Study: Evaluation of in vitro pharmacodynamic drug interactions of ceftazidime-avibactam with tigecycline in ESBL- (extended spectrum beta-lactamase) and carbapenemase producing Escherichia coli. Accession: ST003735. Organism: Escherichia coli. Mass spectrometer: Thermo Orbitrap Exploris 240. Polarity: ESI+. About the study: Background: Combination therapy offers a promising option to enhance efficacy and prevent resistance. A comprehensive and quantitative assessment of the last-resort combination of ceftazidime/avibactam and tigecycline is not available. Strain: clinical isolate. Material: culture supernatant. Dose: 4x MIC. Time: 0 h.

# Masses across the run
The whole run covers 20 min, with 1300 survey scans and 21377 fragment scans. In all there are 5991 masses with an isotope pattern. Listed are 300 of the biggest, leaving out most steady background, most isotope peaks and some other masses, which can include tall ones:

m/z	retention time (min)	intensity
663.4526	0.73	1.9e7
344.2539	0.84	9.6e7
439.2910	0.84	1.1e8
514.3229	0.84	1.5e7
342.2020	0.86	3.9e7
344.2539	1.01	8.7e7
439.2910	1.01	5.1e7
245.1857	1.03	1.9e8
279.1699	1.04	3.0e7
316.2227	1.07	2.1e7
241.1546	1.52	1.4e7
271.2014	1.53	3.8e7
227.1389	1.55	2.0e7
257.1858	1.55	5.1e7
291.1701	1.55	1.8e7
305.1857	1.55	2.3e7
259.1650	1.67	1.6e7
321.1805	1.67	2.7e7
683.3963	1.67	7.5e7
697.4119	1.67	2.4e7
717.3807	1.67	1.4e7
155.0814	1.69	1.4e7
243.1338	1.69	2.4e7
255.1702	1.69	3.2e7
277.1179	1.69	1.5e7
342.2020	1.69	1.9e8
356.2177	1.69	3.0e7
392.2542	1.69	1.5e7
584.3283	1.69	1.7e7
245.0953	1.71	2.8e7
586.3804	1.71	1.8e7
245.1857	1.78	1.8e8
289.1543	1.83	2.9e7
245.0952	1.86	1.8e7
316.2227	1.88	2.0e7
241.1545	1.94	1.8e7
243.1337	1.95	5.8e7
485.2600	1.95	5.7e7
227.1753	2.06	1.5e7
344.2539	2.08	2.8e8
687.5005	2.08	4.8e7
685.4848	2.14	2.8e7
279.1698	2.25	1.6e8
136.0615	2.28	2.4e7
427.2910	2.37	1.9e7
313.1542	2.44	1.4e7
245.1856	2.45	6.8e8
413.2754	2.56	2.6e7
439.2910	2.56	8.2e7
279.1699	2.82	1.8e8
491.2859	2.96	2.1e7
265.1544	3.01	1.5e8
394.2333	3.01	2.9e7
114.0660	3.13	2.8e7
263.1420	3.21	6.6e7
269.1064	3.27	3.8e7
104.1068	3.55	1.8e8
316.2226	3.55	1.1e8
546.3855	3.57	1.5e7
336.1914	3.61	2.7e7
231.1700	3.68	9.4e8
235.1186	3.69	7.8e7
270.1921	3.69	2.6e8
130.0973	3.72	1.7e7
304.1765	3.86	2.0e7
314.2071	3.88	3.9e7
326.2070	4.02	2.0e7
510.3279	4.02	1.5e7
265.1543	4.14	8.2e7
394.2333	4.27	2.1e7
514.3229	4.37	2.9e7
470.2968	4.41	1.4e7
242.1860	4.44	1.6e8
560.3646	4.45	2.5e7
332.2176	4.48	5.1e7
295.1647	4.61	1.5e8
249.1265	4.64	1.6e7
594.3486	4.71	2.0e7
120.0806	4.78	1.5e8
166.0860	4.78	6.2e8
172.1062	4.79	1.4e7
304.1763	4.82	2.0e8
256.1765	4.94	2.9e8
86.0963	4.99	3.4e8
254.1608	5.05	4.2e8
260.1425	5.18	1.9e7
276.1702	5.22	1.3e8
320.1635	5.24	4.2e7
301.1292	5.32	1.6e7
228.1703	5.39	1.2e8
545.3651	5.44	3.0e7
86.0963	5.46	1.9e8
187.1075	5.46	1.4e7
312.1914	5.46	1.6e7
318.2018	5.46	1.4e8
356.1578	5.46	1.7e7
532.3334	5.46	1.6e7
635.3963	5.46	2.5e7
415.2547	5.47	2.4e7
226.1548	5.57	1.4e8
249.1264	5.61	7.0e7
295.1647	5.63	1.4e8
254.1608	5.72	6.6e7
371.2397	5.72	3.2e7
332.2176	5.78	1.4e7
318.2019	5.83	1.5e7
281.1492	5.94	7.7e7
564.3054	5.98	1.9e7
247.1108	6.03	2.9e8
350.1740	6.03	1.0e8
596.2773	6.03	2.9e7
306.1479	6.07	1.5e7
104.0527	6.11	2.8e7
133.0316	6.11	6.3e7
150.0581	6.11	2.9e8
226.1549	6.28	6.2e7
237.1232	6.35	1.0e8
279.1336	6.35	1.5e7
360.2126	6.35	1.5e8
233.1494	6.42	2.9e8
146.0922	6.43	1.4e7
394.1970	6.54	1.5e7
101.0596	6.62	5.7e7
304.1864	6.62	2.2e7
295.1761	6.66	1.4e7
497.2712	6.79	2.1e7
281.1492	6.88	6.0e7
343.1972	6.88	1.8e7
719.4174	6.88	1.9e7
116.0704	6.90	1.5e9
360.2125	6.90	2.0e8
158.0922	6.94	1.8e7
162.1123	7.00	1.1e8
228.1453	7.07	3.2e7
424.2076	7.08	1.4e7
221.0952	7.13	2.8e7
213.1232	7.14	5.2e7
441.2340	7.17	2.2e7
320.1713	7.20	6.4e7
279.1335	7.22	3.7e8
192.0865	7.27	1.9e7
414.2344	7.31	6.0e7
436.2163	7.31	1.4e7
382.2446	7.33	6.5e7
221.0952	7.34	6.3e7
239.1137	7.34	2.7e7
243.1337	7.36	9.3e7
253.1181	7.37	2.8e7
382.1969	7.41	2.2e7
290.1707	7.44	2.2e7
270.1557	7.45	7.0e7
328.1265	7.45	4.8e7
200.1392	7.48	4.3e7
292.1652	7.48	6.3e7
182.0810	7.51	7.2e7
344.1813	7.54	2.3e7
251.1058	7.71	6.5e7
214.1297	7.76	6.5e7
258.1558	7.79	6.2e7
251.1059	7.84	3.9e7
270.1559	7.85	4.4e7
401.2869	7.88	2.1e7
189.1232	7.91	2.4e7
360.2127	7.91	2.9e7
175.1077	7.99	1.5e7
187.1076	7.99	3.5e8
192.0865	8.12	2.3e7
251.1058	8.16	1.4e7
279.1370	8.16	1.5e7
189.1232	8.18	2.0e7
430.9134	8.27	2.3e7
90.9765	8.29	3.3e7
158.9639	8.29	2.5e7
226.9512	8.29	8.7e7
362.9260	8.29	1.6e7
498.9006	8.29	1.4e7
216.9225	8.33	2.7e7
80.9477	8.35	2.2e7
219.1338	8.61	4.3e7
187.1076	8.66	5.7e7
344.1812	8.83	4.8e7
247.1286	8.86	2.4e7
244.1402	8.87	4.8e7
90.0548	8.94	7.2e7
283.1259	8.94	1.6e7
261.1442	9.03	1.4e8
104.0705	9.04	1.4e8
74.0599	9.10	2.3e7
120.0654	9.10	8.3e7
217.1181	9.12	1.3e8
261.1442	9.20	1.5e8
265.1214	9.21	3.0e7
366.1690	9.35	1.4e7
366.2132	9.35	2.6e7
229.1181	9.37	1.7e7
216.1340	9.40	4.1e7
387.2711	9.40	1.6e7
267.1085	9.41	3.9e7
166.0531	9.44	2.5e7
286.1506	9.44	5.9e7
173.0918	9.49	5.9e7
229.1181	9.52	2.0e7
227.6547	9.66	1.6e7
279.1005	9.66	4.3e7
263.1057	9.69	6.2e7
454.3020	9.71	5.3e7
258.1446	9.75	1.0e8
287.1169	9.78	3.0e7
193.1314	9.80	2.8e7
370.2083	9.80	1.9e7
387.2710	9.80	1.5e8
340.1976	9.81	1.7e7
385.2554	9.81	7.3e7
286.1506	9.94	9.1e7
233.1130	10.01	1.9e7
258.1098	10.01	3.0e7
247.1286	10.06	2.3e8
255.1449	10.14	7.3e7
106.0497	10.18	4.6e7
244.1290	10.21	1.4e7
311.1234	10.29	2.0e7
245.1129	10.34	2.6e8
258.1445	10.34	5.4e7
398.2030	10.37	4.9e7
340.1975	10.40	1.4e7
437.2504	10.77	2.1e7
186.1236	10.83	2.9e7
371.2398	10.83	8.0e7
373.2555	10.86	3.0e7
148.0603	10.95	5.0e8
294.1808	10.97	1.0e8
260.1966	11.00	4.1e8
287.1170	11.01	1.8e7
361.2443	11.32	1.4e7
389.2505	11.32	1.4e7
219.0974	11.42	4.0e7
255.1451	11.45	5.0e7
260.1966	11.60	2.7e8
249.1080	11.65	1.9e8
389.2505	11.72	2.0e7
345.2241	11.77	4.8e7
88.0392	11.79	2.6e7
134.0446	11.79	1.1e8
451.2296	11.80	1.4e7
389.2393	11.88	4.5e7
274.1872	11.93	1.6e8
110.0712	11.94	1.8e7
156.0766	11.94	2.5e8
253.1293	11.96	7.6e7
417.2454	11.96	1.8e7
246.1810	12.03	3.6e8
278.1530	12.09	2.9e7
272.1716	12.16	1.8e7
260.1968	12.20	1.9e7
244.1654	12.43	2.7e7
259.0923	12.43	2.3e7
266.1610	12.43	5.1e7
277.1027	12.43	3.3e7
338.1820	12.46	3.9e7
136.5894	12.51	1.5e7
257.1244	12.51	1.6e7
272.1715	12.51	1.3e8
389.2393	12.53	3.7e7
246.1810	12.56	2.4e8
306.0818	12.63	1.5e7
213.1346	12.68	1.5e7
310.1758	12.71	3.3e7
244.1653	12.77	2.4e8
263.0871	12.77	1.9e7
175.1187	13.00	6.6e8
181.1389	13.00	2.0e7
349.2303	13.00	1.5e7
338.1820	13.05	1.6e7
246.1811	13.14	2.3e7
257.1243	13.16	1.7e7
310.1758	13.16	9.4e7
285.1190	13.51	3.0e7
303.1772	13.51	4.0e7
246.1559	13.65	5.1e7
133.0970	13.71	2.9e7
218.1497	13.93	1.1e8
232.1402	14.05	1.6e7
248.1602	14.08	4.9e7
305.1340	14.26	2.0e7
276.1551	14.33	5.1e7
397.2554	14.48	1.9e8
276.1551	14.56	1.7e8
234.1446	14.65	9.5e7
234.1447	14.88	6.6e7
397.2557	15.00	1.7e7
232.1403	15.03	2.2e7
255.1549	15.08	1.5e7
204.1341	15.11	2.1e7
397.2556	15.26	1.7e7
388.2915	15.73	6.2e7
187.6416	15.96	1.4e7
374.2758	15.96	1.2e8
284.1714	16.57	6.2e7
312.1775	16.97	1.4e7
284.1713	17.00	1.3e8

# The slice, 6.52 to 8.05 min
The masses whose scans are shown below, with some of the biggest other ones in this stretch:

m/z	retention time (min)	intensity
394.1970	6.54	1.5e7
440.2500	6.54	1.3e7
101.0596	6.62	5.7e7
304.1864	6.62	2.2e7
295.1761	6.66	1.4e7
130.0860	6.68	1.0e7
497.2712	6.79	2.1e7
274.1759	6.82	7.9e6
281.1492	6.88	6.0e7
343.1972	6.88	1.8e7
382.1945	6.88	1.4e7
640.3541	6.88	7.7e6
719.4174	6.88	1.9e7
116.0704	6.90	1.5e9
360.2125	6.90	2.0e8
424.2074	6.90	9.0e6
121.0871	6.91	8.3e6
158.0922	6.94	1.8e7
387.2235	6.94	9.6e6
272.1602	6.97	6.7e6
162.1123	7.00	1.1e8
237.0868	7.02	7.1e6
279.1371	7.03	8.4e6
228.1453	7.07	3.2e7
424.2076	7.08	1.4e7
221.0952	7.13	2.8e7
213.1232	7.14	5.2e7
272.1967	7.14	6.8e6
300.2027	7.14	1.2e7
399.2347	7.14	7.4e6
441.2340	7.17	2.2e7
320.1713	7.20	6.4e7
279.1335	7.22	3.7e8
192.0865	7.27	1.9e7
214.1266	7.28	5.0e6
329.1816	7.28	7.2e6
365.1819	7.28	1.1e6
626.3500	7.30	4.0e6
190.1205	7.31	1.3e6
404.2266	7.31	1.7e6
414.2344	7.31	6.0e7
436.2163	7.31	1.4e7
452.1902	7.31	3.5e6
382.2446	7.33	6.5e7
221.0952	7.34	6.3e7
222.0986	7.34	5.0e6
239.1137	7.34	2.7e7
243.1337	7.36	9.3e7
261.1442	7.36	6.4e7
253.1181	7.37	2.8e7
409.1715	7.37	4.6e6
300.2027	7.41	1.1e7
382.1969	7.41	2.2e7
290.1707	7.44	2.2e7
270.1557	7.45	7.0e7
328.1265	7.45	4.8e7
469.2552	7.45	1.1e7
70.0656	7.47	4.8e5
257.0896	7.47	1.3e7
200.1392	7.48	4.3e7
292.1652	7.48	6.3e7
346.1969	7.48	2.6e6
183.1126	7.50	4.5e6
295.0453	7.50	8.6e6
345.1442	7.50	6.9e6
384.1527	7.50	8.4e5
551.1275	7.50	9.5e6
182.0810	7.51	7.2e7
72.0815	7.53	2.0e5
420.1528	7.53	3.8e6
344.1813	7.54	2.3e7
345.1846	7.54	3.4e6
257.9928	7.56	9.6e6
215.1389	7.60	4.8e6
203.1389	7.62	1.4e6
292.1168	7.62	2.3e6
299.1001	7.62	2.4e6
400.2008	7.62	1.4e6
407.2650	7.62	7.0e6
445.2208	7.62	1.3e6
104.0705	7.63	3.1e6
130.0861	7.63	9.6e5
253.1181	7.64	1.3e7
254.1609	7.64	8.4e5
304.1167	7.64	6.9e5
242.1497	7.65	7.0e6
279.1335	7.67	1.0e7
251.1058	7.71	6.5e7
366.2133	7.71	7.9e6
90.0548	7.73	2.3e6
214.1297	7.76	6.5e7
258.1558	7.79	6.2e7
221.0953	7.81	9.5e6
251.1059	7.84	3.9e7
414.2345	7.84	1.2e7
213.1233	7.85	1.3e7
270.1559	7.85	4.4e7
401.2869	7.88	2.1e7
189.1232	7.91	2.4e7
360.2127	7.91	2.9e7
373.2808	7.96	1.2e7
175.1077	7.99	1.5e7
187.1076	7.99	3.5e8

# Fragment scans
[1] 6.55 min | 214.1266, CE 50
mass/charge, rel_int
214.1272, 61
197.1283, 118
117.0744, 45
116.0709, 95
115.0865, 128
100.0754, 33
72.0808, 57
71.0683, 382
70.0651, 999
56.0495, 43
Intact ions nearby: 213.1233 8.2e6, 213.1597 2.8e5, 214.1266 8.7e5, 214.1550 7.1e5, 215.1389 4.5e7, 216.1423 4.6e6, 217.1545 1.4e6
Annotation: Tentatively Pro-Pro, O=C(O)C1CCCN1C(=O)C1CCCN1 or a related isomer (C10H16N2O3, [M+H]+). Estimated probability 0.53. Likely class: Carboxylic acids and derivatives. The selected precursor is its M+1 isotope peak.

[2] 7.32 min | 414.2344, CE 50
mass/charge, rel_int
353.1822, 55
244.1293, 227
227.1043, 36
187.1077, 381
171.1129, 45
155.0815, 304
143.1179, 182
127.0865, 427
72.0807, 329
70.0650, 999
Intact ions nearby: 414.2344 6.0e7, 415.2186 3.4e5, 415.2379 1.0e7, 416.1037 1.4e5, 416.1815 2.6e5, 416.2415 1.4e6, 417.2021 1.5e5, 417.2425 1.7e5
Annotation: Tentatively CC(N)C(=O)NC(C(=O)NCC(=O)N1CCCC1C(=O)NC(C)C(=O)O)C(C)C or a related isomer (C18H31N5O6, [M+H]+). Estimated probability 0.51. Likely class: Polypeptides.
Structure candidates for C18H31N5O6 [M+H]+, most likely first: CC(N)C(=O)NC(C(=O)NCC(=O)N1CCCC1C(=O)NC(C)C(=O)O)C(C)C 0.39; CC(NC(=O)C1CCCN1C(=O)CNC(=O)C(C)NC(=O)C(N)C(C)C)C(=O)O (in silico) 0.03; something else 0.58
Peaks: 353.1822 C16H25N4O5+ (C2H7NO lost); 244.1293 C10H18N3O4+; 187.1077 C8H15N2O3+; 171.1129 C8H15N2O2+; 155.0815 C7H11N2O2+; 143.1179 C7H15N2O+; 127.0865 C6H11N2O+; 72.0807 C4H10N+; 70.0650 C4H8N+

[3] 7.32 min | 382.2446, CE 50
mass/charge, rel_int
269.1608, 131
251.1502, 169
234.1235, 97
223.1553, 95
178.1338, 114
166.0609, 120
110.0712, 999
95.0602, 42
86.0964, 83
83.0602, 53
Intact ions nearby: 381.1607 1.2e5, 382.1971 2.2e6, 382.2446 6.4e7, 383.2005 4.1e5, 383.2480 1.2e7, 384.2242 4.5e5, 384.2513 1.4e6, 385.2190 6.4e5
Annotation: The ion is C18H32N5O4+. Estimated probability 1.00. Likely class: Polypeptides.
Peaks: 269.1608 C12H21N4O3+; 251.1502 C12H19N4O2+; 234.1235 C12H16N3O2+; 223.1553 C11H19N4O+; 178.1338 C10H16N3+; 166.0609 C7H8N3O2+; 110.0712 C5H8N3+; 95.0602 C5H7N2+; 86.0964 C5H12N+; 83.0602 C4H7N2+

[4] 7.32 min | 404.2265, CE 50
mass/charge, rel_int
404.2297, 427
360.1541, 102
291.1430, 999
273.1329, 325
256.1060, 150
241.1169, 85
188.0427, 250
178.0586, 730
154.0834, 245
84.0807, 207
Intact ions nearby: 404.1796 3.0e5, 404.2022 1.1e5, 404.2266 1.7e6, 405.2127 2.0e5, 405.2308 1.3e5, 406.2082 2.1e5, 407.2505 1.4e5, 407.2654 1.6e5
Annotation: Tentatively CCC(C)C(NC(=O)C(Cc1cnc[nH]1)NC(=O)C(N)CC(C)C)C(=O)O or a related isomer (C18H31N5O4, [M+Na]+). Estimated probability 0.51. Likely class: Polypeptides.
Peaks: 404.2297 C18H31N5NaO4+ precursor; 291.1430 C12H20N4NaO3+; 273.1329 C12H18N4NaO2+; 256.1060 C12H15N3NaO2+; 188.0427 C7H7N3NaO2+; 178.0586 C6H9N3NaO2+; 154.0834 C6H13NNaO2+; 84.0807 C5H10N+

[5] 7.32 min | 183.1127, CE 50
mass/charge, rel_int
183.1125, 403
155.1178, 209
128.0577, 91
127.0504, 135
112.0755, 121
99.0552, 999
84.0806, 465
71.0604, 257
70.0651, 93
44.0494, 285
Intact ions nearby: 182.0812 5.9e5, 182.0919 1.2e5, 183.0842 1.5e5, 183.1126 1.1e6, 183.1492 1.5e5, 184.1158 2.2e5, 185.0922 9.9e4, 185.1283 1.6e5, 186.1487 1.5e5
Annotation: Ion C9H15N2O2+, likely [M+H]+ of C9H14N2O2; structure open. Estimated probability 0.87. Likely class: Carboxylic acids and derivatives.
Peaks: 183.1125 C9H15N2O2+ precursor; 155.1178 C8H15N2O+ (CO lost); 127.0504 C5H7N2O2+ (C4H8 lost); 112.0755 C6H10NO+ (C3H5NO lost); 99.0552 C4H7N2O+ (C5H8O lost); 84.0806 C5H10N+ (C4H5NO2 lost); 71.0604 C3H7N2+; 70.0651 C4H8N+; 44.0494 C2H6N+

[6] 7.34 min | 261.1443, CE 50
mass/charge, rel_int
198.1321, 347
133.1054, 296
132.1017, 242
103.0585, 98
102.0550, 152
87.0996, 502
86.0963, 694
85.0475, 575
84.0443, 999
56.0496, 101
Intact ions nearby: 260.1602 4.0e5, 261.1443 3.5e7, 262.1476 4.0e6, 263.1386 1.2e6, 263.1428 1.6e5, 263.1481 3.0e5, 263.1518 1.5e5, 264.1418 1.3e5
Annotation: [M+H]+ of C11H20N2O5; probably gamma-Glutamylleucine, CC(C)CC(NC(=O)CCC(N)C(=O)O)C(=O)O or a near isomer. Estimated probability 0.76. Likely class: Carboxylic acids and derivatives.
Structure candidates for C11H20N2O5 [M+H]+, most likely first: gamma-Glutamylleucine, CC(C)CC(NC(=O)CCC(N)C(=O)O)C(=O)O 0.17; Glu-Leu, CC(C)CC(NC(=O)C(N)CCC(=O)O)C(=O)O 0.04; gamma-Glu-Ile, CCC(C)C(NC(=O)CCC(N)C(=O)O)C(=O)O 0.04; something else 0.75
Peaks: 132.1017 C6H14NO2+; 102.0550 C4H8NO2+; 86.0963 C5H12N+; 84.0443 C4H6NO+; 56.0496 C3H6N+

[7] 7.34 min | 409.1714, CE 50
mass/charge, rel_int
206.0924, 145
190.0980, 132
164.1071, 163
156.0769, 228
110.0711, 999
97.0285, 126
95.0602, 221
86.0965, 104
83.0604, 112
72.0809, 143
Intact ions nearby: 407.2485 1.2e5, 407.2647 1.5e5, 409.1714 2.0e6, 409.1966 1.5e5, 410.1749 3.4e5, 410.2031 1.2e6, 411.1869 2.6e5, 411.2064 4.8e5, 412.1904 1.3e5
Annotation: Neutral losses: C8H13NO5 to 206.0924. Candidate ion formulas, none certain: C18H25N4O7+ 0.57. Top candidate: [M+H]+ of C18H24N4O7. Under C18H25N4O7+: assigned product ions: 206.0924 C10H12N3O2+, 190.0980 C10H12N3O+, 164.1071 C10H14NO+, 156.0769 C6H10N3O2+, 110.0711 C5H8N3+, 97.0285 C5H5O2+, 95.0602 C5H7N2+, 86.0965 C5H12N+, 83.0604 C4H7N2+, 72.0809 C4H10N+.

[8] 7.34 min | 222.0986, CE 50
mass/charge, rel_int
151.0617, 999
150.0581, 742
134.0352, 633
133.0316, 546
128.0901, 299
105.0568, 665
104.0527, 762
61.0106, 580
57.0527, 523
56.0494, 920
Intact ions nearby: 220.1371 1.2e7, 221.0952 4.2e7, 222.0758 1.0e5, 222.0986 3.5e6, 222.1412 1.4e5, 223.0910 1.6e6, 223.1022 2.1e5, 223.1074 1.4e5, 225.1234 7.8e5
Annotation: The ion is C8H17N2O3S+. Estimated probability 0.98. Likely class: Carboxylic acids and derivatives. The selected precursor is its M+1 isotope peak.

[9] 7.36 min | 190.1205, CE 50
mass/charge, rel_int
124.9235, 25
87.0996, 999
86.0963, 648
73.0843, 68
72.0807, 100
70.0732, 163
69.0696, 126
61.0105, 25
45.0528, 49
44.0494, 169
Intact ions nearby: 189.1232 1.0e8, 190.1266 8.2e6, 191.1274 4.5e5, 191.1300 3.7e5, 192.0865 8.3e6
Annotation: By mass alone: 86.0963 C5H12N+, 72.0807 C4H10N+, 69.0696 C5H9+, 44.0494 C2H6N+. Often a marker: 86.0963 (leucine or isoleucine immonium); isomers are possible. The spectrum may be mixed.

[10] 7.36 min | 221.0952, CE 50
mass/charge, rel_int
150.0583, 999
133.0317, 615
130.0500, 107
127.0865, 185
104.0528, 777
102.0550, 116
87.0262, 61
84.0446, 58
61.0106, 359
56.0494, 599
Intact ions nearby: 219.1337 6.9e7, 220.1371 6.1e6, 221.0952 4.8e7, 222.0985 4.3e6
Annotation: The ion is C8H17N2O3S+. Estimated probability 1.00. Likely class: Carboxylic acids and derivatives.
Peaks: 150.0583 C5H12NO2S+ (C3H5NO lost); 133.0317 C5H9O2S+ (C3H8N2O lost); 130.0500 C5H8NO3+ (C3H9NS lost); 127.0865 C6H11N2O+ (C2H6O2S lost); 104.0528 C4H10NS+; 102.0550 C4H8NO2+; 87.0262 C4H7S+; 84.0446 C4H6NO+; 61.0106 C2H5S+; 56.0494 C3H6N+

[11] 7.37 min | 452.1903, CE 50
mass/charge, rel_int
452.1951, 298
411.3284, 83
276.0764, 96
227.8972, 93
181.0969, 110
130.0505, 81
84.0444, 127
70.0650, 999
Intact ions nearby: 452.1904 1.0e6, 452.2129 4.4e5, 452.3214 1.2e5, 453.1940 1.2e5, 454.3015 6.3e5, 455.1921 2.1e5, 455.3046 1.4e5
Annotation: Comes out with scan 2, and together they fit one molecule, C18H31N5O6, as [M+H]+ there and [M+K]+ here. Tentatively CC(N)C(=O)NC(C(=O)NCC(=O)N1CCCC1C(=O)NC(C)C(=O)O)C(C)C or a related isomer (C18H31N5O6, [M+K]+). Estimated probability 0.50. Likely class: Polypeptides. This ion alone may not settle the call.
Peaks: 452.1951 C18H31KN5O6+ precursor; 181.0969 C9H13N2O2+; 130.0505 C5H8NO3+; 84.0444 C4H6NO+; 70.0650 C4H8N+

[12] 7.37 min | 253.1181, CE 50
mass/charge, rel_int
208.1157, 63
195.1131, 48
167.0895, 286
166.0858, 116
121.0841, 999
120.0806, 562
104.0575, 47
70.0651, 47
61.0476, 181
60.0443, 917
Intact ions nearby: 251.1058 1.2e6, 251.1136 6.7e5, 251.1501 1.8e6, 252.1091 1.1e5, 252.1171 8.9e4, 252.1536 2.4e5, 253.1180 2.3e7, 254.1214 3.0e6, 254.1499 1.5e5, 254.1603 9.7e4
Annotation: The ion is C12H17N2O4+. Estimated probability 1.00. Likely class: Carboxylic acids and derivatives.
Peaks: 195.1131 C10H15N2O2+ (C2H2O2 lost); 166.0858 C9H12NO2+ (C3H5NO2 lost); 120.0806 C8H10N+; 70.0651 C4H8N+; 60.0443 C2H6NO+

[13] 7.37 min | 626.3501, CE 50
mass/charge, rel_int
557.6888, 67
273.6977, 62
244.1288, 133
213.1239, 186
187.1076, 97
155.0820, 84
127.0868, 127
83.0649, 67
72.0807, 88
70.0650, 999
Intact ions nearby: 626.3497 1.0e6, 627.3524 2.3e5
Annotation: By mass alone: 127.0868 C6H11N2O+, 72.0807 C4H10N+, 70.0650 C4H8N+. Often a marker: 70.0650 (proline immonium); isomers are possible.

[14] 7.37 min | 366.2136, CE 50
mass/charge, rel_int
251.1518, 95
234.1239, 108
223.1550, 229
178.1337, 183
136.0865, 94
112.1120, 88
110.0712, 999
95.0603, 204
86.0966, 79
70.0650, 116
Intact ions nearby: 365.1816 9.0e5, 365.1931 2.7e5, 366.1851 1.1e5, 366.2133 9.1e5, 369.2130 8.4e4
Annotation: Tentatively CCC(C)C(N)C(=O)NC(Cc1cnc[nH]1)C(=O)N1CCCC1C(=O)O or a related isomer (C17H27N5O4, [M+H]+). Estimated probability 0.52.
Structure candidates for C17H27N5O4 [M+H]+, most likely first: CCC(C)C(N)C(=O)NC(Cc1cnc[nH]1)C(=O)N1CCCC1C(=O)O 0.10; CCC(C)C(NC(=O)C(N)Cc1cnc[nH]1)C(=O)N1CCCC1C(=O)O 0.07; something else 0.83
Peaks: 234.1239 C12H16N3O2+; 223.1550 C11H19N4O+; 178.1337 C10H16N3+; 136.0865 C7H10N3+; 112.1120 C7H14N+; 110.0712 C5H8N3+; 95.0603 C5H7N2+; 86.0966 C5H12N+; 70.0650 C4H8N+

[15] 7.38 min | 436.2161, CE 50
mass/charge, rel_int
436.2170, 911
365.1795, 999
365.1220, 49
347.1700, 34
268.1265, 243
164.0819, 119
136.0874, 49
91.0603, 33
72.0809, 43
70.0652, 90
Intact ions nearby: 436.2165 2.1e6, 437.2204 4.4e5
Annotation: Appears at about the same time as scan 2, and together they fit one molecule, C18H31N5O6, as [M+H]+ there and [M+Na]+ here. The ion is then C18H31N5NaO6+.
Peaks: 436.2170 C18H31N5NaO6+ precursor; 365.1795 C15H26N4NaO5+ (C3H5NO lost); 268.1265 C10H19N3NaO4+; 164.0819 C8H10N3O+; 136.0874 C7H10N3+; 72.0809 C4H10N+; 70.0652 C4H8N+

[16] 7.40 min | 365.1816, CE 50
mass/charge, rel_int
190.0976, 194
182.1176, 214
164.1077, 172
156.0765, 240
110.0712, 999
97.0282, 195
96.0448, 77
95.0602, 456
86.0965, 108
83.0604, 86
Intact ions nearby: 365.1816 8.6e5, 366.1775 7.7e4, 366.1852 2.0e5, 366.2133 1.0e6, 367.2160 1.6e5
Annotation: Best ion formula, uncertain: C17H25N4O5+. Estimated probability 0.65.
Peaks: 190.0976 C10H12N3O+; 182.1176 C10H16NO2+; 164.1077 C10H14NO+; 156.0765 C6H10N3O2+; 110.0712 C5H8N3+; 97.0282 C5H5O2+; 96.0448 C5H6NO+; 95.0602 C5H7N2+; 86.0965 C5H12N+; 83.0604 C4H7N2+

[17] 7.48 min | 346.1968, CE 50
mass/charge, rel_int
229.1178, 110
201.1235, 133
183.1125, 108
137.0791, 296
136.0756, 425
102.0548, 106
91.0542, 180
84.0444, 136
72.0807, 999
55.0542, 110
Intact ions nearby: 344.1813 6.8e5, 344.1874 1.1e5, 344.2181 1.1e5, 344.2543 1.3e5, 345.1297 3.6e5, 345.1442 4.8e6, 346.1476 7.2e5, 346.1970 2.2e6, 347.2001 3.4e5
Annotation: Tentatively Glu-Val-Val, CC(C)C(NC(=O)C(NC(=O)C(N)CCC(=O)O)C(C)C)C(=O)O or a related isomer (C15H27N3O6, [M+H]+). Estimated probability 0.51.
Structure candidates for C15H27N3O6 [M+H]+, most likely first: Glu-Val-Val, CC(C)C(NC(=O)C(NC(=O)C(N)CCC(=O)O)C(C)C)C(=O)O 0.09; Val-Glu-Val, CC(C)C(N)C(=O)NC(CCC(=O)O)C(=O)NC(C(=O)O)C(C)C 0.08; Val-Val-Glu, CC(C)C(N)C(=O)NC(C(=O)NC(CCC(=O)O)C(=O)O)C(C)C 0.04; something else 0.79
Peaks: 229.1178 C10H17N2O4+; 201.1235 C9H17N2O3+; 183.1125 C9H15N2O2+; 136.0756 C8H10NO+; 102.0548 C4H8NO2+; 91.0542 C7H7+; 84.0444 C4H6NO+; 72.0807 C4H10N+; 55.0542 C4H7+

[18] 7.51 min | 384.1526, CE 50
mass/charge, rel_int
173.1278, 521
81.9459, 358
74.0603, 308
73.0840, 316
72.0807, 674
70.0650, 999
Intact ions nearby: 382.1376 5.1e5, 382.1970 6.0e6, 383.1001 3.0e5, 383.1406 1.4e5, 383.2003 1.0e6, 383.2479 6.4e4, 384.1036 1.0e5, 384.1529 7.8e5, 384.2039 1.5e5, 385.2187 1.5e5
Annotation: Comes out with scan 17, and together they fit one molecule, C15H27N3O6, as [M+H]+ there and [M+K]+ here. That would make the ion C15H27KN3O6+.
Peaks: 173.1278 C8H17N2O2+; 74.0603 C3H8NO+; 72.0807 C4H10N+; 70.0650 C4H8N+

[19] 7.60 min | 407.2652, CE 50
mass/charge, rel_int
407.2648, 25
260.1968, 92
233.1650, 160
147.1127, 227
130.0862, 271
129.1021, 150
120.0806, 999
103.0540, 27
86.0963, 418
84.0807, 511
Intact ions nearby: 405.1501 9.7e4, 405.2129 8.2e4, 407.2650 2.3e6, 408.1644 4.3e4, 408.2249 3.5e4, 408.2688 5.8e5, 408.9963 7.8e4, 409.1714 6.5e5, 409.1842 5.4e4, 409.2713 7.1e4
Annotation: Tentatively phenylalanylleucyllysine, CC(C)CC(NC(=O)C(N)Cc1ccccc1)C(=O)NC(CCCCN)C(=O)O or a related isomer (C21H34N4O4, [M+H]+). Estimated probability 0.68. Likely class: Polypeptides.
Peaks: 407.2648 C21H35N4O4+ precursor; 260.1968 C12H26N3O3+; 233.1650 C14H21N2O+; 147.1127 C6H15N2O2+; 130.0862 C6H12NO2+; 129.1021 C6H13N2O+; 120.0806 C8H10N+; 86.0963 C5H12N+; 84.0807 C5H10N+

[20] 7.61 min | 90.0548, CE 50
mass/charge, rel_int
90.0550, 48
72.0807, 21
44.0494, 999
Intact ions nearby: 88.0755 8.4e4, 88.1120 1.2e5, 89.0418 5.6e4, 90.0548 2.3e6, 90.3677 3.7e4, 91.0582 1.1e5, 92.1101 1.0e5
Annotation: Tentatively Alanine, CC(N)C(=O)O (C3H7NO2, [M+H]+). Estimated probability 0.51. Likely class: Carboxylic acids and derivatives.
Structure candidates for C3H7NO2 [M+H]+, most likely first: Alanine, CC(N)C(=O)O 0.51; Sarcosine, CNCC(=O)O 0.13; something else 0.36
Peaks: 90.0550 C3H8NO2+ precursor; 44.0494 C2H6N+ (CH2O2 lost)

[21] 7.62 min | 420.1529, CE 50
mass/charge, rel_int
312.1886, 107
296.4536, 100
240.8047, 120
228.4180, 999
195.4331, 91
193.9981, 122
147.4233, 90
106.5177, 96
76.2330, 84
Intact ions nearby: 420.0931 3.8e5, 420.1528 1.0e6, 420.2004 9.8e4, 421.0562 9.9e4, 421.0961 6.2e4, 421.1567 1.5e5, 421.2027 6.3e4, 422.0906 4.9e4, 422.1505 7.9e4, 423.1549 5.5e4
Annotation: The ion is C18H27KN3O6+. This ion alone may not settle the call. Some main peaks are unassigned, so the spectrum may be mixed.

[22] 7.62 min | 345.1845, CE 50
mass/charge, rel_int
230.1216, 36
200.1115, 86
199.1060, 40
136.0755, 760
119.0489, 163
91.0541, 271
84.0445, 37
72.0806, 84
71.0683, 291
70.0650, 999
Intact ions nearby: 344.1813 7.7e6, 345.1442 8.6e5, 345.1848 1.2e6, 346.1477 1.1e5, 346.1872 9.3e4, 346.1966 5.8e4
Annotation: Ion C15H26N3O6+, likely [M+H]+ of C15H25N3O6; structure open. The selected precursor is its M+1 isotope peak. Estimated probability 0.90.

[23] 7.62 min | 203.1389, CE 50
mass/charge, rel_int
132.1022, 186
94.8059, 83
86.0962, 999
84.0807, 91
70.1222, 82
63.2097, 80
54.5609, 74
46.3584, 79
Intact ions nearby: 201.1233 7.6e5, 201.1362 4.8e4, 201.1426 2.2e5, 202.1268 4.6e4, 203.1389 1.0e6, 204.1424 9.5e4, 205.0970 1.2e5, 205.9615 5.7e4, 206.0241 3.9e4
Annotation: Ion C9H19N2O3+, likely [M+H]+ of C9H18N2O3; structure open. Estimated probability 0.98. Likely class: Carboxylic acids and derivatives.
Structure candidates for C9H18N2O3 [M+H]+, most likely first: Ala-Leu, CC(C)CC(NC(=O)C(C)N)C(=O)O 0.27; Ala-Ile, CCC(C)C(NC(=O)C(C)N)C(=O)O 0.10; something else 0.63
Peaks: 132.1022 C6H14NO2+ (C3H5NO lost); 86.0962 C5H12N+; 84.0807 C5H10N+

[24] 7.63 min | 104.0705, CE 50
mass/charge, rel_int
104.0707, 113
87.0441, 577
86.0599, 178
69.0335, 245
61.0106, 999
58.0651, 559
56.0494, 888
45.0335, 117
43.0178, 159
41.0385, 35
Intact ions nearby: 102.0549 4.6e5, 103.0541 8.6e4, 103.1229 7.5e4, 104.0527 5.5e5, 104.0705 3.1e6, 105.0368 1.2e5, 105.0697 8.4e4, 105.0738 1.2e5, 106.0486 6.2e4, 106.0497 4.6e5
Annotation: Ion C4H10NO2+, likely [M+H]+ of C4H9NO2; structure open. Estimated probability 0.84.
Structure candidates for C4H9NO2 [M+H]+, most likely first: (3-aminooxetan-3-yl)methanol, NC1(CO)COC1 0.11; something else 0.89
Peaks: 104.0707 C4H10NO2+ precursor; 87.0441 C4H7O2+ (NH3 lost); 86.0599 C4H8NO+ (H2O lost); 69.0335 C4H5O+ (H2O + NH3 lost); 58.0651 C3H8N+ (CH2O2 lost); 56.0494 C3H6N+ (CH4O2 lost); 45.0335 C2H5O+ (C2H5NO lost); 43.0178 C2H3O+ (C2H7NO lost)

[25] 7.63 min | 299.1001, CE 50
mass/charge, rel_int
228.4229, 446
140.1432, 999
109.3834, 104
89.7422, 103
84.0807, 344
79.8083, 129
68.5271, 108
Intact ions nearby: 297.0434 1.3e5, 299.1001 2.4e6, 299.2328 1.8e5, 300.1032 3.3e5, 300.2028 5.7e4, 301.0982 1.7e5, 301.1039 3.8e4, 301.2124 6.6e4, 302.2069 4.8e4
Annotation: Tentatively Isoleucylglutamate, CCC(C)C(N)C(=O)NC(CCC(=O)O)C(=O)O or a related isomer (C11H20N2O5, [M+K]+). Estimated probability 0.58. Likely class: Carboxylic acids and derivatives. This ion alone may not settle the call.
Peaks: 140.1432 C9H18N+; 84.0807 C5H10N+

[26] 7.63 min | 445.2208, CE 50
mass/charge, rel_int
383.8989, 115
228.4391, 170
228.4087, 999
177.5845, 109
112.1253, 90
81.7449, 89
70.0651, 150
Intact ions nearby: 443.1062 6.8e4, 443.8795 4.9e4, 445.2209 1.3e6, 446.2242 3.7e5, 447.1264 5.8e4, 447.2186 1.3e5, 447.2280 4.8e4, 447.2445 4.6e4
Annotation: Comes out with scan 19, and together they fit one molecule, C21H34N4O4, as [M+H]+ there and [M+K]+ here. So this ion is probably C21H34KN4O4+.

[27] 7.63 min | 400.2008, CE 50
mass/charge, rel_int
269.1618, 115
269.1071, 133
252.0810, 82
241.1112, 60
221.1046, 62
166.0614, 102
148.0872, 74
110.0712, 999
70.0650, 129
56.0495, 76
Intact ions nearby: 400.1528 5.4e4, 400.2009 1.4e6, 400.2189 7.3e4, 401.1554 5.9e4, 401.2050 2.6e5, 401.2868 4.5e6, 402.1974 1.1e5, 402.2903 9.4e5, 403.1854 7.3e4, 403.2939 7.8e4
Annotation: Ion C17H30N5O4S+, likely [M+H]+ of C17H29N5O4S; structure open. Estimated probability 0.99.
Structure candidates for C17H29N5O4S [M+H]+, most likely first: CCC(C)C(NC(=O)C(Cc1cnc[nH]1)NC(=O)C(N)CCSC)C(=O)O 0.07; CSCCC(N)C(=O)NC(Cc1cnc[nH]1)C(=O)NC(CC(C)C)C(=O)O 0.06; something else 0.87
Peaks: 269.1618 C14H23NO4+•; 269.1071 C11H17N4O2S+; 241.1112 C10H17N4OS+; 166.0614 C7H8N3O2+; 148.0872 C8H10N3+; 110.0712 C5H8N3+; 70.0650 C4H8N+; 56.0495 C3H6N+

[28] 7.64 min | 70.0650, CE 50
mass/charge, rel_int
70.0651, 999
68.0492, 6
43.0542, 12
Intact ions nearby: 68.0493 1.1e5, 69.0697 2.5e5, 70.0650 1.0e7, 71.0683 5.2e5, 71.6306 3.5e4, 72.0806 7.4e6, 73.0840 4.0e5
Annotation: The ion is C4H8N+. Possibly formed in the source. Estimated probability 0.99.
Peaks: 70.0651 C4H8N+ precursor; 43.0542 C3H7+ (HCN lost)

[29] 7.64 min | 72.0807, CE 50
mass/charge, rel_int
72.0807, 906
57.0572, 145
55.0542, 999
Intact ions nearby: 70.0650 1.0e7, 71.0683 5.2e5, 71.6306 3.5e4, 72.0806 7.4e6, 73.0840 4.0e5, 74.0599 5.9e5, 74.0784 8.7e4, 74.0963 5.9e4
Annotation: The ion is C4H10N+. Possibly formed in the source. Estimated probability 1.00.
Peaks: 72.0807 C4H10N+ precursor; 55.0542 C4H7+ (NH3 lost)

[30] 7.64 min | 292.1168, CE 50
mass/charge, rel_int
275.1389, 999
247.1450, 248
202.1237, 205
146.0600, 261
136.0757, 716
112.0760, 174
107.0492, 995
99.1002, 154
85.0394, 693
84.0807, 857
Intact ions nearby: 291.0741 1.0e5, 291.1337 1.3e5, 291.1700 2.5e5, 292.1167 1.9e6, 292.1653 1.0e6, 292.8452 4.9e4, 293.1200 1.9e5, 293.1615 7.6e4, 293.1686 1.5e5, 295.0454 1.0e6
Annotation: Neutral losses: C6H10O4 to 146.0600. By mass alone: 136.0757 C8H10NO+, 112.0760 C6H10NO+, 107.0492 C7H7O+, 85.0394 C3H5N2O+, 84.0807 C5H10N+. Often a marker: 136.0757 (tyrosine immonium), 84.0807 (lysine or pipecolate immonium); isomers are possible.

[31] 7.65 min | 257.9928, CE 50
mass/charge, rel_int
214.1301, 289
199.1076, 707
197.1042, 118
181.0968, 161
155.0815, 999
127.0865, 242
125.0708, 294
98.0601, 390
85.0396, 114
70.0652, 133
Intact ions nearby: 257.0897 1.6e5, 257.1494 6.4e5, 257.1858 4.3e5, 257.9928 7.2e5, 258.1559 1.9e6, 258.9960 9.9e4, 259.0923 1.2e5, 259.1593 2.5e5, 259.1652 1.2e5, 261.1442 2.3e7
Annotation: Not annotated. The spectrum may be mixed.

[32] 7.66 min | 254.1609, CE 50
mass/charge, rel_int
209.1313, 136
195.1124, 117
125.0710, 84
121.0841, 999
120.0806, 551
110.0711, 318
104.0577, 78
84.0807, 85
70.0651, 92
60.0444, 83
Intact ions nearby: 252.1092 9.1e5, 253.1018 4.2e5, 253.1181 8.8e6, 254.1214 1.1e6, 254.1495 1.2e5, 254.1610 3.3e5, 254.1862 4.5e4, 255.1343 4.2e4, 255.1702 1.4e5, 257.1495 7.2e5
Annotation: Best ion formula, uncertain: C11H20N5O2+. The call may need more than this one scan. Estimated probability 0.76. The spectrum may be mixed.
Structure candidates for C11H19N5O2 [M+H]+, most likely first: Verpacamide A, NC(N)=NCCCC1NC(=O)C2CCCN2C1=O 0.47; something else 0.53
Peaks: 195.1124 C10H15N2O2+ (CH5N3 lost); 125.0710 C6H9N2O+; 120.0806 C8H10N+; 110.0711 C5H8N3+; 84.0807 C5H10N+; 70.0651 C4H8N+; 60.0444 C2H6NO+

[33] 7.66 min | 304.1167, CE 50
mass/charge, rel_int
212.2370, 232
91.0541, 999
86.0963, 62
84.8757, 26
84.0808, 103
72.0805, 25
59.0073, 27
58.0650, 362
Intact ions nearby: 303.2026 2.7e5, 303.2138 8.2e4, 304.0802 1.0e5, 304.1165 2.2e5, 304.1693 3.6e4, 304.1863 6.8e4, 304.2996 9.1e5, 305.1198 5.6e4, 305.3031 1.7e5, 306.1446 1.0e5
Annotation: By mass alone: 91.0541 C7H7+, 86.0963 C5H12N+, 84.0808 C5H10N+, 58.0650 C3H8N+. Often a marker: 91.0541 (benzyl or tropylium); isomers are possible. Candidate ion formulas, none certain: C16H18NO5+ 0.43. The spectrum may be mixed.

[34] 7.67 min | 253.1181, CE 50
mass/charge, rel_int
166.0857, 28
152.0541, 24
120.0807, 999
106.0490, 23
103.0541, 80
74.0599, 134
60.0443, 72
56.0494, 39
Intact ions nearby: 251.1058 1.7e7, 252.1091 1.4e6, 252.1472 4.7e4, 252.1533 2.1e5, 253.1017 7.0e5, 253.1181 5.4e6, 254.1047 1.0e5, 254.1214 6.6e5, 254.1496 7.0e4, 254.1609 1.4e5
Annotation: Ion C12H17N2O4+, likely [M+H]+ of C12H16N2O4; structure open. Estimated probability 0.99. Likely class: Carboxylic acids and derivatives.
Structure candidates for C12H16N2O4 [M+H]+, most likely first: H-Phe-Ser-OH, NC(Cc1ccccc1)C(=O)NC(CO)C(=O)O 0.10; something else 0.90
Peaks: 120.0807 C8H10N+; 103.0541 C8H7+; 74.0599 C3H8NO+; 60.0443 C2H6NO+

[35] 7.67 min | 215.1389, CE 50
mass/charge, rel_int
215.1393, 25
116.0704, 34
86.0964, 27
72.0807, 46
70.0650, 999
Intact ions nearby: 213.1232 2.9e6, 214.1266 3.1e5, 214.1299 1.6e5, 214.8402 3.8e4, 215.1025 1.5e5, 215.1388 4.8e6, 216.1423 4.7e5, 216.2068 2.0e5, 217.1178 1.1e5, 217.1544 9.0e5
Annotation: The ion is C10H19N2O3+. Estimated probability 1.00. Likely class: Carboxylic acids and derivatives.
Peaks: 215.1393 C10H19N2O3+ precursor; 72.0807 C4H10N+; 70.0650 C4H8N+

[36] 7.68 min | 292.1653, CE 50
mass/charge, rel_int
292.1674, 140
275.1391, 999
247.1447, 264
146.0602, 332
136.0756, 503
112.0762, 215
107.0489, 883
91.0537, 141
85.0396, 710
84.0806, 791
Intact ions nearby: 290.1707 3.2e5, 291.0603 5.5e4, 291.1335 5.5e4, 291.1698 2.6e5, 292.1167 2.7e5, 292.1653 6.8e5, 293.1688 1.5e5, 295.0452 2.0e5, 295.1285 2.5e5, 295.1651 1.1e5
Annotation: The ion is C15H22N3O3+. Estimated probability 0.99. Likely class: Carboxylic acids and derivatives.
Peaks: 292.1674 C15H22N3O3+ precursor; 275.1391 C15H19N2O3+ (NH3 lost); 247.1447 C14H19N2O2+ (CH3NO lost); 146.0602 C9H8NO+; 136.0756 C8H10NO+; 112.0762 C6H10NO+; 107.0489 C7H7O+; 91.0537 C7H7+; 85.0396 C3H5N2O+; 84.0806 C5H10N+

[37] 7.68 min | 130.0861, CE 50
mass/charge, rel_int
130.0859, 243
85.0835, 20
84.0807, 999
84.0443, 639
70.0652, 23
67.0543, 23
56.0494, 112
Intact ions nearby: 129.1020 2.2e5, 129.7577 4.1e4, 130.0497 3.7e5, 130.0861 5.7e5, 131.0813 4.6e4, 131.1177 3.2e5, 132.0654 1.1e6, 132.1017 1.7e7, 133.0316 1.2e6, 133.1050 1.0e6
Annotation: The ion is C6H12NO2+. Estimated probability 1.00. Likely class: Carboxylic acids and derivatives.
Peaks: 130.0859 C6H12NO2+ precursor; 84.0807 C5H10N+ (CH2O2 lost); 84.0443 C4H6NO+ (C2H6O lost); 56.0494 C3H6N+ (C3H6O2 lost)

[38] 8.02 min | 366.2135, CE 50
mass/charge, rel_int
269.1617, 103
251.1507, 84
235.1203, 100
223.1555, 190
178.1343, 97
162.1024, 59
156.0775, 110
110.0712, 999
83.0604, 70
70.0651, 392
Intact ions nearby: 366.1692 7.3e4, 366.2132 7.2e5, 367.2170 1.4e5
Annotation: Ion C17H28N5O4+, likely [M+H]+ of C17H27N5O4; structure open. Estimated probability 1.00. Likely class: Carboxylic acids and derivatives.
Structure candidates for C17H27N5O4 [M+H]+, most likely first: CC(C)CC(NC(=O)C(Cc1cnc[nH]1)NC(=O)C1CCCN1)C(=O)O 0.29; CCC(C)C(NC(=O)C(Cc1cnc[nH]1)NC(=O)C1CCCN1)C(=O)O 0.14; something else 0.57
Peaks: 269.1617 C14H23NO4+•; 251.1507 C12H19N4O2+; 223.1555 C11H19N4O+; 178.1343 C10H16N3+; 162.1024 C9H12N3+; 156.0775 C6H10N3O2+; 110.0712 C5H8N3+; 83.0604 C4H7N2+; 70.0651 C4H8N+

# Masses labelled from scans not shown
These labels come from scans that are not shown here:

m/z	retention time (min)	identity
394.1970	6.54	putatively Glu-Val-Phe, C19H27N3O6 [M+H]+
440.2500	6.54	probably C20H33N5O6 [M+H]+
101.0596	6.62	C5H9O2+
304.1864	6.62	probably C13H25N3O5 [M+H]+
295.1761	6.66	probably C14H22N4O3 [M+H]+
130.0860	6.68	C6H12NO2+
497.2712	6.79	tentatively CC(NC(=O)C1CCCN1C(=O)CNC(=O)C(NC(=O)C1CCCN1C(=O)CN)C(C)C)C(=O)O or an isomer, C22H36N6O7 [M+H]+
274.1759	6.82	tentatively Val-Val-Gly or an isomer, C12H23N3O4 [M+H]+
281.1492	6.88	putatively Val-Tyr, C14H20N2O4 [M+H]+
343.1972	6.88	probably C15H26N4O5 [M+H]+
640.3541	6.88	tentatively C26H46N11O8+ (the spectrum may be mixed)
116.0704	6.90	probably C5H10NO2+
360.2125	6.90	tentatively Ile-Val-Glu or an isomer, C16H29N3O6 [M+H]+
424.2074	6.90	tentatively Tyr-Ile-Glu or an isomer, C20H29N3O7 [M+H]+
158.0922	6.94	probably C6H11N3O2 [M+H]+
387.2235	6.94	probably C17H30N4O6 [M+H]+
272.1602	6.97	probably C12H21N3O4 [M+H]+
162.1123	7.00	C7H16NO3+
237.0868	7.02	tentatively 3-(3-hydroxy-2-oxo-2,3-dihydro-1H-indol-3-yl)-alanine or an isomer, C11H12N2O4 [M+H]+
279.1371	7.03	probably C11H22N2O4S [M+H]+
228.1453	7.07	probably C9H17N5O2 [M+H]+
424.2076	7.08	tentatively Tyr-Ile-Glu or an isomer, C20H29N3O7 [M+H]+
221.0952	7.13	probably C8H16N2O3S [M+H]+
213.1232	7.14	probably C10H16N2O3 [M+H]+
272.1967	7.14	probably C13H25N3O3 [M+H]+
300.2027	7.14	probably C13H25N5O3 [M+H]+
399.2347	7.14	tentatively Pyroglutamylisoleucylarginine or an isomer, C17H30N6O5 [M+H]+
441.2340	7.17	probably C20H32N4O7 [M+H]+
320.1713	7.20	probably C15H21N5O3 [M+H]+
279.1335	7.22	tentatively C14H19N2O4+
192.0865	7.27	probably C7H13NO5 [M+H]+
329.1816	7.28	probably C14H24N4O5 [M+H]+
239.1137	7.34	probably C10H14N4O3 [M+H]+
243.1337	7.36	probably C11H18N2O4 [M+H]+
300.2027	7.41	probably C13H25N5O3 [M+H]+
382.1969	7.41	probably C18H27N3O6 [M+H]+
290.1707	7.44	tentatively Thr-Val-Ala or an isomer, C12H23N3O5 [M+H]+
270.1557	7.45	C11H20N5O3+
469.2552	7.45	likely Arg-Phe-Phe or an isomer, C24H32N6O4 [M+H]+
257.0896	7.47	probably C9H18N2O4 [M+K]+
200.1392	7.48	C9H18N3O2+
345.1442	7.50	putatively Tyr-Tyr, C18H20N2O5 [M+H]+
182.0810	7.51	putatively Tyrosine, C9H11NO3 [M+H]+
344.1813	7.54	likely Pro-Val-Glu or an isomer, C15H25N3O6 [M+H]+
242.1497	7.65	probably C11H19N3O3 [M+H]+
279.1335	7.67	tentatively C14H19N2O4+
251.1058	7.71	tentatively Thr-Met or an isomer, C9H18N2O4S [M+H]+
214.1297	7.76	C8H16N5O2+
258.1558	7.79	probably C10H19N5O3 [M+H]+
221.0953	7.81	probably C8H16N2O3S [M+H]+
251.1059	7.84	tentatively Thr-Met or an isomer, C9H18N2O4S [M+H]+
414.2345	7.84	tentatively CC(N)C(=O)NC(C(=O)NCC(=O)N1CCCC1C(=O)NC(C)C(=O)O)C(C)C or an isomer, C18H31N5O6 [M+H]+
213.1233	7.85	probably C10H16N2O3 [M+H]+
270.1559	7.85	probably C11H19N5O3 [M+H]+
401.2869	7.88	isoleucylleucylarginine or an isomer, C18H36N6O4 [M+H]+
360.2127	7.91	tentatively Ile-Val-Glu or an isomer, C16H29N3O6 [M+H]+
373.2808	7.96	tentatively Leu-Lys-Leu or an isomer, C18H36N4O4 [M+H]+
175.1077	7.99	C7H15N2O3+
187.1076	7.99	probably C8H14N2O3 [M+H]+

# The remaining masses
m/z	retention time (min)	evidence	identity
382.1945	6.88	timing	probably [M+Na]+ of the molecule that gives 360.2125 (tentatively Ile-Val-Glu or an isomer)
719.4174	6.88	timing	probably [2M+H]+ of the molecule that gives 360.2125 (tentatively Ile-Val-Glu or an isomer)
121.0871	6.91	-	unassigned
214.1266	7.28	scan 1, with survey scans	probably an isotope peak of 213.1232
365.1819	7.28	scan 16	tentatively C17H25N4O5+
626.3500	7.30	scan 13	unassigned
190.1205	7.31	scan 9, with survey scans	probably an isotope peak of 189.1232
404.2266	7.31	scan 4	tentatively CCC(C)C(NC(=O)C(Cc1cnc[nH]1)NC(=O)C(N)CC(C)C)C(=O)O or an isomer, C18H31N5O4 [M+Na]+
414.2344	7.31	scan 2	tentatively CC(N)C(=O)NC(C(=O)NCC(=O)N1CCCC1C(=O)NC(C)C(=O)O)C(C)C or an isomer, C18H31N5O6 [M+H]+
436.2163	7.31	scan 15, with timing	probably [M+Na]+ of the molecule that gives 414.2344 (C18H31N5O6)
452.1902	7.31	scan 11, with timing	probably [M+K]+ of the molecule that gives 414.2344 (C18H31N5O6)
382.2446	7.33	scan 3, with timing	probably [M+H]+ of the molecule that gives 404.2266 (C18H31N5O4)
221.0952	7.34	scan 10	C8H17N2O3S+
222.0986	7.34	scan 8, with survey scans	probably an isotope peak of 221.0952
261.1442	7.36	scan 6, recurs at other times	likely gamma-Glutamylleucine or an isomer, C11H20N2O5 [M+H]+ (perhaps background, or a peak's tail)
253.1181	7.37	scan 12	C12H17N2O4+
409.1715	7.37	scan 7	unassigned
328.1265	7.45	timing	probably [M+K]+ of the molecule that gives 290.1707 (tentatively Thr-Val-Ala or an isomer)
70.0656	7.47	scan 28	C4H8N+
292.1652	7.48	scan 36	C15H22N3O3+
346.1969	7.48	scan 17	tentatively Glu-Val-Val or an isomer, C15H27N3O6 [M+H]+
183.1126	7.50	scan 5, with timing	C9H15N2O2+, probably an in-source fragment of the molecule that gives 346.1969 (tentatively Glu-Val-Val or an isomer)
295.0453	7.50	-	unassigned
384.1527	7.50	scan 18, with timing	probably [M+K]+ of the molecule that gives 346.1969 (tentatively Glu-Val-Val or an isomer)
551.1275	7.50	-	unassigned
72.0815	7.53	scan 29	C4H10N+
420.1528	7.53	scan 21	probably C18H27KN3O6+ (the spectrum may be mixed)
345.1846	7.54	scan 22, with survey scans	probably an isotope peak of 344.1813
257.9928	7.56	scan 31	unassigned
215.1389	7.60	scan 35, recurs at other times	C10H19N2O3+ (perhaps background, or a peak's tail)
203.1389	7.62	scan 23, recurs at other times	probably C9H18N2O3 [M+H]+ (perhaps background, or a peak's tail)
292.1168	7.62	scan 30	unassigned
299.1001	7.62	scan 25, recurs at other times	tentatively Isoleucylglutamate or an isomer, C11H20N2O5 [M+K]+ (perhaps background, or a peak's tail)
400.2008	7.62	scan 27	probably C17H29N5O4S [M+H]+
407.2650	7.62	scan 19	tentatively phenylalanylleucyllysine or an isomer, C21H34N4O4 [M+H]+
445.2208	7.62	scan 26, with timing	probably [M+K]+ of the molecule that gives 407.2650 (tentatively phenylalanylleucyllysine or an isomer)
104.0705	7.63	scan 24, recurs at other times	probably C4H9NO2 [M+H]+ (perhaps background, or a peak's tail)
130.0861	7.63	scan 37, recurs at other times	C6H12NO2+ (perhaps background, or a peak's tail)
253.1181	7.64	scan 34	probably C12H16N2O4 [M+H]+
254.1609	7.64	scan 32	tentatively C11H20N5O2+ (the spectrum may be mixed)
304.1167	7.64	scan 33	unassigned
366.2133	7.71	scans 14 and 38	tentatively CCC(C)C(N)C(=O)NC(Cc1cnc[nH]1)C(=O)N1CCCC1C(=O)O or an isomer, C17H27N5O4 [M+H]+
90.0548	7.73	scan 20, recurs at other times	tentatively Alanine, C3H7NO2 [M+H]+ (perhaps background, or a peak's tail)
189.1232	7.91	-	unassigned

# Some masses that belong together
- At 6.90 min, 3 masses probably come from one molecule, tentatively Ile-Val-Glu or an isomer (C16H29N3O6): 360.2125 [M+H]+, 382.1945 [M+Na]+ and 719.4174 [2M+H]+.
- At 7.31 min, 3 masses probably come from one molecule, tentatively CC(N)C(=O)NC(C(=O)NCC(=O)N1CCCC1C(=O)NC(C)C(=O)O)C(C)C or an isomer (C18H31N5O6): 414.2344 [M+H]+, 436.2163 [M+Na]+ and 452.1902 [M+K]+.
- At 7.31 min, 2 masses probably come from one molecule, tentatively CCC(C)C(NC(=O)C(Cc1cnc[nH]1)NC(=O)C(N)CC(C)C)C(=O)O or an isomer (C18H31N5O4): 404.2266 [M+Na]+ and 382.2446 [M+H]+.
- At 7.44 min, 2 masses probably come from one molecule, tentatively Thr-Val-Ala or an isomer (C12H23N3O5): 290.1707 [M+H]+ and 328.1265 [M+K]+.
- At 7.48 min, 3 masses probably come from one molecule, tentatively Glu-Val-Val or an isomer (C15H27N3O6): 346.1969 [M+H]+, 384.1527 [M+K]+ and 183.1126 fragment.
- At 7.62 min, 2 masses probably come from one molecule, tentatively phenylalanylleucyllysine or an isomer (C21H34N4O4): 407.2650 [M+H]+ and 445.2208 [M+K]+.